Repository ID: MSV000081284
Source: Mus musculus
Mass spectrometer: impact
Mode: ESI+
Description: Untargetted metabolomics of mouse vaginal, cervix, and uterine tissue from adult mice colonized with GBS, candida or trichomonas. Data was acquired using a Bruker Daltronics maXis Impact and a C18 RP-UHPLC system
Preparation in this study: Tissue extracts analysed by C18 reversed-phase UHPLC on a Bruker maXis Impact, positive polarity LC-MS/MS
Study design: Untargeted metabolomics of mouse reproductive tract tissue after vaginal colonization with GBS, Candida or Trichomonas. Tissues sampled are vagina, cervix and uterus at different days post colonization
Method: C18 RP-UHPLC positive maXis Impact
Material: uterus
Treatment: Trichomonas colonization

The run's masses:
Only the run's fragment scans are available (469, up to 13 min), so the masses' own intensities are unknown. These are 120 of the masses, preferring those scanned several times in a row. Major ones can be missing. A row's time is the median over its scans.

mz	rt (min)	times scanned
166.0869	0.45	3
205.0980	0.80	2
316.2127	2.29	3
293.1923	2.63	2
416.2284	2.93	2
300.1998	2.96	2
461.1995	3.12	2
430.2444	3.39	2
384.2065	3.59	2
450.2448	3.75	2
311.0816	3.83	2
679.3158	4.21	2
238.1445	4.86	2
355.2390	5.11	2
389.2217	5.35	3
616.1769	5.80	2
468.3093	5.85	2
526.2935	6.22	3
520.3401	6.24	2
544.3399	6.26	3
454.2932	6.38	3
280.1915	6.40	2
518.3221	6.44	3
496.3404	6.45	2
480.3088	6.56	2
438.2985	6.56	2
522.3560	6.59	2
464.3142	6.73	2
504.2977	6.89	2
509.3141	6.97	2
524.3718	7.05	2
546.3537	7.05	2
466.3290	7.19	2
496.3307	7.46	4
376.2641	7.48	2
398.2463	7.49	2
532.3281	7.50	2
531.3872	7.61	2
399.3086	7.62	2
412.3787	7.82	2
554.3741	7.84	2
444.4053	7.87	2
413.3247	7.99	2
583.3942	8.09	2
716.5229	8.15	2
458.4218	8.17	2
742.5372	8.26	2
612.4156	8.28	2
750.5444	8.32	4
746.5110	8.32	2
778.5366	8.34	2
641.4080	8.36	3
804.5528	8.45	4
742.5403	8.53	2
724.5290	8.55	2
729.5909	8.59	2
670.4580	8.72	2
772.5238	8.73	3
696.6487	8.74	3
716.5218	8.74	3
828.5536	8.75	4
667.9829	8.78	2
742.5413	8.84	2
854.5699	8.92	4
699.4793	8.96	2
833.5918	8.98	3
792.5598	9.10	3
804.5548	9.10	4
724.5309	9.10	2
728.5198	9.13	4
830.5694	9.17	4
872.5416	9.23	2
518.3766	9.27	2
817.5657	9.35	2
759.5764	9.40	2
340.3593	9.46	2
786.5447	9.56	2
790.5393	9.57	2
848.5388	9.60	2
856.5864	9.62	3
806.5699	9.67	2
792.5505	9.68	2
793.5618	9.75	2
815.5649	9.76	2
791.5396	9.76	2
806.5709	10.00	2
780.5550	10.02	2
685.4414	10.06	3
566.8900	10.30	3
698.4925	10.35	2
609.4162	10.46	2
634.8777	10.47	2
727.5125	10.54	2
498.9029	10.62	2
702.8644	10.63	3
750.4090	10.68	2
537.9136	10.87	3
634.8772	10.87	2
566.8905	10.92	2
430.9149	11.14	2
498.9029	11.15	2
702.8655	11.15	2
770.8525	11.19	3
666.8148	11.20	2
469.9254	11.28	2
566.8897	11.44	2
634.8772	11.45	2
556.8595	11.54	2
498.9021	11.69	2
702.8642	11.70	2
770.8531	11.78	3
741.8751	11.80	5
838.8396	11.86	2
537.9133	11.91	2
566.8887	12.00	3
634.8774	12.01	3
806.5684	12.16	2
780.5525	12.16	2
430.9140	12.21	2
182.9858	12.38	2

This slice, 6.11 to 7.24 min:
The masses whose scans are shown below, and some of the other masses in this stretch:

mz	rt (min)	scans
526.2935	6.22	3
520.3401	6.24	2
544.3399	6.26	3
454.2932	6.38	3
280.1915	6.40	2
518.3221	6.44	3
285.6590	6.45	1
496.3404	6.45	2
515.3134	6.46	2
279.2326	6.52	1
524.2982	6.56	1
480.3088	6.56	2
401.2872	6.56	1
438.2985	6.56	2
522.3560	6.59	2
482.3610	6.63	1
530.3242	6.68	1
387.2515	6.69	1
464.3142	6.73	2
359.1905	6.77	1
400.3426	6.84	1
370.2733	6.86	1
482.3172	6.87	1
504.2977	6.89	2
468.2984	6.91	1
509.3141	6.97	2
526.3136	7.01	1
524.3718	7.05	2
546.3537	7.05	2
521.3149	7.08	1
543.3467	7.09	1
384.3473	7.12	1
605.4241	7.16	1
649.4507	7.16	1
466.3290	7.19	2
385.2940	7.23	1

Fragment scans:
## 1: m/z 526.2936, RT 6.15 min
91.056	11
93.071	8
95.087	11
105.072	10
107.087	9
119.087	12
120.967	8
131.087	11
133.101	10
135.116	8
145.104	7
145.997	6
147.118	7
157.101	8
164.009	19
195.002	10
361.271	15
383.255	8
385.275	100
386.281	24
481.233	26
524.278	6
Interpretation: Composition C27H45NO7P+; not identified further. (p = 1.00).
Peak assignments: m/z 91.056 C7H7+; m/z 93.071 C7H9+; m/z 107.087 C8H11+; m/z 119.087 C9H11+; m/z 131.087 C10H11+; m/z 133.101 C10H13+; m/z 135.116 C10H15+; m/z 147.118 C11H15+; m/z 157.101 C12H13+; m/z 383.255 C18H40O6P+; m/z 385.275 C25H37O3+

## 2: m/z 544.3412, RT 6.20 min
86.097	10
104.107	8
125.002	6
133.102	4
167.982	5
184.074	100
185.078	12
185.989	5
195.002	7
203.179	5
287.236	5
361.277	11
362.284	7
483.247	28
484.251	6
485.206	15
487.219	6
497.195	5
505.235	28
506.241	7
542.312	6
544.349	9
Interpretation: Level 3: LPC 20:4 | C28H50NO7P | [M+H]+. Double-bond position and branching are not determined.
Peak assignments: m/z 86.097 C5H12N+; m/z 104.107 C5H14NO+; m/z 133.102 C10H13+; m/z 184.074 C5H15NO4P+; m/z 203.179 C15H23+; m/z 287.236 C20H31O+

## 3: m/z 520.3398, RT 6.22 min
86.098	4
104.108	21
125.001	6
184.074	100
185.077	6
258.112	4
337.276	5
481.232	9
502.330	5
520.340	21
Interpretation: Level 3: LPC 18:2 | C26H50NO7P | [M+H]+. The chain is known only by its carbons and double bonds.
Peak assignments: m/z 86.098 C5H12N+; m/z 104.108 C5H14NO+; m/z 125.001 C2H6O4P+; m/z 184.074 C5H15NO4P+; m/z 337.276 C21H37O3+; m/z 502.330 C26H49NO6P+ loss of H2O; m/z 520.340 C26H51NO7P+ (precursor)

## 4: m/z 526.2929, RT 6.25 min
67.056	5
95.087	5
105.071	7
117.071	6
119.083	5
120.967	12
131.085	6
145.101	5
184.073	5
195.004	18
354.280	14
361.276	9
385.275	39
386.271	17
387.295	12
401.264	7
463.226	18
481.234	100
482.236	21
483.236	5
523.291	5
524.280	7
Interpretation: Composition C27H45NO7P+; not identified further. A better scan would help confirm this. (p = 0.96).
Peak assignments: m/z 67.056 C5H7+; m/z 105.071 C8H9+; m/z 117.071 C9H9+; m/z 131.085 C10H11+; m/z 184.073 C5H15NO4P+; m/z 361.276 C23H37O3+; m/z 385.275 C25H37O3+; m/z 386.271 C24H36NO3+; m/z 463.226 C25H36O6P+; m/z 481.234 C25H38O7P+ loss of C2H7N

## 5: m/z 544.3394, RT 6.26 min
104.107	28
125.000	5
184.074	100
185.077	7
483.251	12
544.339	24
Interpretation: Probably LPC 20:4, C28H50NO7P, as [M+H]+. (p = 0.73).
Peak assignments: m/z 104.107 C5H14NO+; m/z 125.000 C2H6O4P+; m/z 184.074 C5H15NO4P+; m/z 544.339 C28H51NO7P+ (precursor)

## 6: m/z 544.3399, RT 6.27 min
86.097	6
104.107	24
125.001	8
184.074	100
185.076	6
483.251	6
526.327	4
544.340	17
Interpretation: Lipid: LPC 20:4 (C28H50NO7P, [M+H]+). The chain is known only by its carbons and double bonds.
Peak assignments: m/z 86.097 C5H12N+; m/z 104.107 C5H14NO+; m/z 125.001 C2H6O4P+; m/z 184.074 C5H15NO4P+; m/z 544.340 C28H51NO7P+ (precursor)

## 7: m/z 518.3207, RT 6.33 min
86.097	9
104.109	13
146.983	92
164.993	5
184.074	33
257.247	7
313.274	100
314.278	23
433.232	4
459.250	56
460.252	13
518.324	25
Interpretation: Tentative: LPC 16:0 (C24H50NO7P, [M+Na]+).
Peak assignments: m/z 86.097 C5H12N+; m/z 146.983 C2H5NaO4P+; m/z 313.274 C19H37O3+; m/z 459.250 C21H41NaO7P+ loss of C3H9N; m/z 518.324 C24H50NNaO7P+ (precursor)

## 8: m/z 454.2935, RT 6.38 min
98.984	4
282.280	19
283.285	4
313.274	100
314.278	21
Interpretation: LPE 16:0, C21H44NO7P, [M+H]+; lysophosphatidylethanolamine by its class-specific fragments.
Peak assignments: m/z 98.984 H4O4P+; m/z 282.280 C18H36NO+; m/z 313.274 C19H37O3+

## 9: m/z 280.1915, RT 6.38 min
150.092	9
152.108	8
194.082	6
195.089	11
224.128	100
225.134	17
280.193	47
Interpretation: C16H26NO3+; most likely C16H25NO3 as [M+H]+. No structure assigned. (p = 0.97).
Peak assignments: m/z 150.092 C9H12NO+; m/z 152.108 C9H14NO+; m/z 194.082 C10H12NO3+ loss of C6H14; m/z 195.089 C10H13NO3+•; m/z 224.128 C12H18NO3+ loss of C4H8; m/z 280.193 C16H26NO3+ (precursor)

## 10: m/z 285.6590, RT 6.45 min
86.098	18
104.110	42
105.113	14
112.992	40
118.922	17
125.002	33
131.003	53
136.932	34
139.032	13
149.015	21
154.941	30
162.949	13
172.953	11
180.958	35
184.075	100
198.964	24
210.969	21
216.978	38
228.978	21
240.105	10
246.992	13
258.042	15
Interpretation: Likely inorganic or metal-containing ion. A better scan would help confirm this. (p = 0.75)

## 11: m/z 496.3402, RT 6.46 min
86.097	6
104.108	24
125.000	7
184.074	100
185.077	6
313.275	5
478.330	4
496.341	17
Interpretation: Appears at about the same time as scan 7, and together they fit one molecule, C24H50NO7P, as [M+Na]+ there and [M+H]+ here. [M+H]+ of LPC 16:0, C24H50NO7P (rule-based lipid annotation).
Peak assignments: m/z 86.097 C5H12N+; m/z 104.108 C5H14NO+; m/z 125.000 C2H6O4P+; m/z 184.074 C5H15NO4P+; m/z 313.275 C19H37O3+; m/z 478.330 C24H49NO6P+ loss of H2O; m/z 496.341 C24H51NO7P+ (precursor)

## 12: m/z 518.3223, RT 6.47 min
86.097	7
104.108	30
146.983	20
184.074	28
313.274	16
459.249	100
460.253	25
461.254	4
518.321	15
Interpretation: Comes out with scan 11, and together they fit one molecule, C24H50NO7P, as [M+H]+ there and [M+Na]+ here. Tentative: LPC 16:0 (C24H50NO7P, [M+Na]+).
Peak assignments: m/z 86.097 C5H12N+; m/z 104.108 C5H14NO+; m/z 146.983 C2H5NaO4P+; m/z 313.274 C19H37O3+; m/z 459.249 C21H41NaO7P+ loss of C3H9N; m/z 518.321 C24H50NNaO7P+ (precursor)

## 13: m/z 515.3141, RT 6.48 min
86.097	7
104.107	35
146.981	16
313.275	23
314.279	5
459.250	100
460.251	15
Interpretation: Low-mass fragments fit 104.107 C5H14NO+, 86.097 C5H12N+. Commonly read as 104.107 (choline), though other structures fit.

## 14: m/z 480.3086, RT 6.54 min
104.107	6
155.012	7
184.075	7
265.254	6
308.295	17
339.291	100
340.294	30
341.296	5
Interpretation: Composition C23H47NO7P+; not identified further. (p = 1.00).
Peak assignments: m/z 104.107 C5H14NO+; m/z 155.012 C3H8O5P+; m/z 184.075 C5H15NO4P+; m/z 265.254 C18H33O+; m/z 308.295 C20H38NO+; m/z 339.291 C21H39O3+

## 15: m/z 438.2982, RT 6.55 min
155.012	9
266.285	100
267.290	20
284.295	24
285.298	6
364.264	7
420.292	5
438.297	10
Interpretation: Tentative: LPE O-16:1 (C21H44NO6P, [M+H]+). The chain is known only by its carbons and double bonds.
Peak assignments: m/z 155.012 C3H8O5P+; m/z 266.285 C18H36N+; m/z 284.295 C18H38NO+; m/z 438.297 C21H45NO6P+ (precursor)

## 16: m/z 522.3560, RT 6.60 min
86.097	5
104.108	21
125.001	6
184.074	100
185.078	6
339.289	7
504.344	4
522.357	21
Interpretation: lysophosphatidylcholine; LPC 18:1; C26H52NO7P; [M+H]+. The chain is known only by its carbons and double bonds.
Peak assignments: m/z 86.097 C5H12N+; m/z 104.108 C5H14NO+; m/z 125.001 C2H6O4P+; m/z 184.074 C5H15NO4P+; m/z 339.289 C21H39O3+; m/z 504.344 C26H51NO6P+ loss of H2O; m/z 522.357 C26H53NO7P+ (precursor)

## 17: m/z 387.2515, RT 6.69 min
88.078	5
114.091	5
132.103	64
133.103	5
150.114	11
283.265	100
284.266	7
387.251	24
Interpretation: Low-mass fragments fit 150.114 C6H16NO3+. Formula candidates: C19H35N2O6+ 0.10.

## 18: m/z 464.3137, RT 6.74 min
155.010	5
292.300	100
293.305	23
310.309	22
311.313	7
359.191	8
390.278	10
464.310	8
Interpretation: C23H47NO6P+; most likely C23H46NO6P as [M+H]+. No structure assigned. (p = 0.92). Class: Glycerophospholipids. A better scan would help confirm this.
Ranked candidates for C23H46NO6P [M+H]+: CCCCCC=CCC=CCCCCCCCCNCCOP(=O)(O)OCC(O)CO (in silico), p=12%; none of these, p=88%
Peak assignments: m/z 155.010 C3H8O5P+; m/z 292.300 C20H38N+; m/z 390.278 C20H41NO4P+ loss of C3H6O2; m/z 464.310 C23H47NO6P+ (precursor)

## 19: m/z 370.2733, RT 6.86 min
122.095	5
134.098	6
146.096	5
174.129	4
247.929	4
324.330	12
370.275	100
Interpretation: Best ion formula, uncertain: C24H36NO2+. A better scan would help confirm this.

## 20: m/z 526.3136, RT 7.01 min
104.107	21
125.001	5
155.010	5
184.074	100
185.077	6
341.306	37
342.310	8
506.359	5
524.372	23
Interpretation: A weak lead: LPS 18:0, C24H48NO9P, [M+H]+. (p = 0.57).
Peak assignments: m/z 104.107 C5H14NO+; m/z 125.001 C2H6O4P+; m/z 155.010 C3H8O5P+; m/z 184.074 C5H15NO4P+; m/z 341.306 C21H41O3+

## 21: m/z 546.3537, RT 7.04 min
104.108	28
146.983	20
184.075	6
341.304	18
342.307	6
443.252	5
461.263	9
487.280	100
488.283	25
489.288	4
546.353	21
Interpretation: LPC 18:0, C26H54NO7P, [M+Na]+ (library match). The spectrum gives chain length, not branching or attachment site.
Peak assignments: m/z 104.108 C5H14NO+; m/z 146.983 C2H5NaO4P+; m/z 487.280 C23H45NaO7P+ loss of C3H9N; m/z 546.353 C26H54NNaO7P+ (precursor)

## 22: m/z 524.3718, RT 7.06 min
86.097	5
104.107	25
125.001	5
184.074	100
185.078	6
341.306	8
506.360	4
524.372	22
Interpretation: Appears at about the same time as scan 21, and the two masses fit one molecule, C26H54NO7P, as [M+Na]+ there and [M+H]+ here. LPC 18:0, C26H54NO7P, [M+H]+; lysophosphatidylcholine by its class-specific fragments. Branching and the place of the chain on the backbone are not determined.
Peak assignments: m/z 86.097 C5H12N+; m/z 104.107 C5H14NO+; m/z 125.001 C2H6O4P+; m/z 184.074 C5H15NO4P+; m/z 341.306 C21H41O3+; m/z 506.360 C26H53NO6P+ loss of H2O; m/z 524.372 C26H55NO7P+ (precursor)

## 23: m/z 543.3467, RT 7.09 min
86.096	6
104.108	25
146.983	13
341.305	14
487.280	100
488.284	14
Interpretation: Low-mass fragments fit 104.108 C5H14NO+, 86.096 C5H12N+. Commonly read as 104.108 (choline), though other structures fit.

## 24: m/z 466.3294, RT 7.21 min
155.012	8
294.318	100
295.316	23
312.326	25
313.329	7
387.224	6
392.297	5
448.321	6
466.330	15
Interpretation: C23H49NO6P+; most likely C23H48NO6P as [M+H]+. No structure assigned. (p = 0.98).
Ranked candidates for C23H48NO6P [M+H]+: CCCCCCCCC=CCCCCCCCCNCCOP(=O)(O)OCC(O)CO (in silico), p=9%; none of these, p=91%
Peak assignments: m/z 155.012 C3H8O5P+; m/z 294.318 C20H40N+; m/z 312.326 C20H42NO+; m/z 448.321 C23H47NO5P+ loss of H2O; m/z 466.330 C23H49NO6P+ (precursor)

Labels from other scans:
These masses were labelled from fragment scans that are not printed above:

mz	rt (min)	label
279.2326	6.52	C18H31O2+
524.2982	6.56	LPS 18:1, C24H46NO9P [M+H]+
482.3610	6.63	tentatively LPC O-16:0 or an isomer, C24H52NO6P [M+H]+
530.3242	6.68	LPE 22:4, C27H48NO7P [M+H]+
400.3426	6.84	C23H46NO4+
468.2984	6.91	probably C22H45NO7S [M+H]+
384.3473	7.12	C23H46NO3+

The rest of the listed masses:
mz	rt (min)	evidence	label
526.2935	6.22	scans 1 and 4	C27H45NO7P+
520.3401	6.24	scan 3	LPC 18:2, C26H50NO7P [M+H]+
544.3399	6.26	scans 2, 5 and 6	LPC 20:4, C28H50NO7P [M+H]+
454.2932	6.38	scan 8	LPE 16:0, C21H44NO7P [M+H]+
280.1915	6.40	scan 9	probably C16H25NO3 [M+H]+
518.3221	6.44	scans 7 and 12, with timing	probably [M+Na]+ of the molecule that gives 496.3404 (LPC 16:0)
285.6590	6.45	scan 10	probably an inorganic or metal-containing ion
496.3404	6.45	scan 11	LPC 16:0, C24H50NO7P [M+H]+
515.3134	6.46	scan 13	unlabelled
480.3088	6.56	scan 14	C23H47NO7P+
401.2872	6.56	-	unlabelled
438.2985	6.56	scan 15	tentatively LPE O-16:1 or an isomer, C21H44NO6P [M+H]+
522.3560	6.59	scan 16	LPC 18:1, C26H52NO7P [M+H]+
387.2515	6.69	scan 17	unlabelled
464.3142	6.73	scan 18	probably C23H46NO6P [M+H]+
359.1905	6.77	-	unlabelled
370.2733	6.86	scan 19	tentatively C24H36NO2+
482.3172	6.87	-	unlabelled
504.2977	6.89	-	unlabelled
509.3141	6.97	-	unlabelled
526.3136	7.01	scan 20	tentatively LPS 18:0, C24H48NO9P [M+H]+
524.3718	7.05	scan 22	LPC 18:0, C26H54NO7P [M+H]+
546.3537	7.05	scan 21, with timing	probably [M+Na]+ of the molecule that gives 524.3718 (LPC 18:0)
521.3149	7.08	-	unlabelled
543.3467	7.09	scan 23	unlabelled
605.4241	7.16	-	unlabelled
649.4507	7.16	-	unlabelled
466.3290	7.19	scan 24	probably C23H48NO6P [M+H]+
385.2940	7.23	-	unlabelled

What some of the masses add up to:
- At 6.45 min, 2 masses probably come from one molecule, LPC 16:0 (C24H50NO7P): 496.3404 [M+H]+ and 518.3221 [M+Na]+.
- At 7.05 min, 2 masses probably come from one molecule, LPC 18:0 (C26H54NO7P): 524.3718 [M+H]+ and 546.3537 [M+Na]+.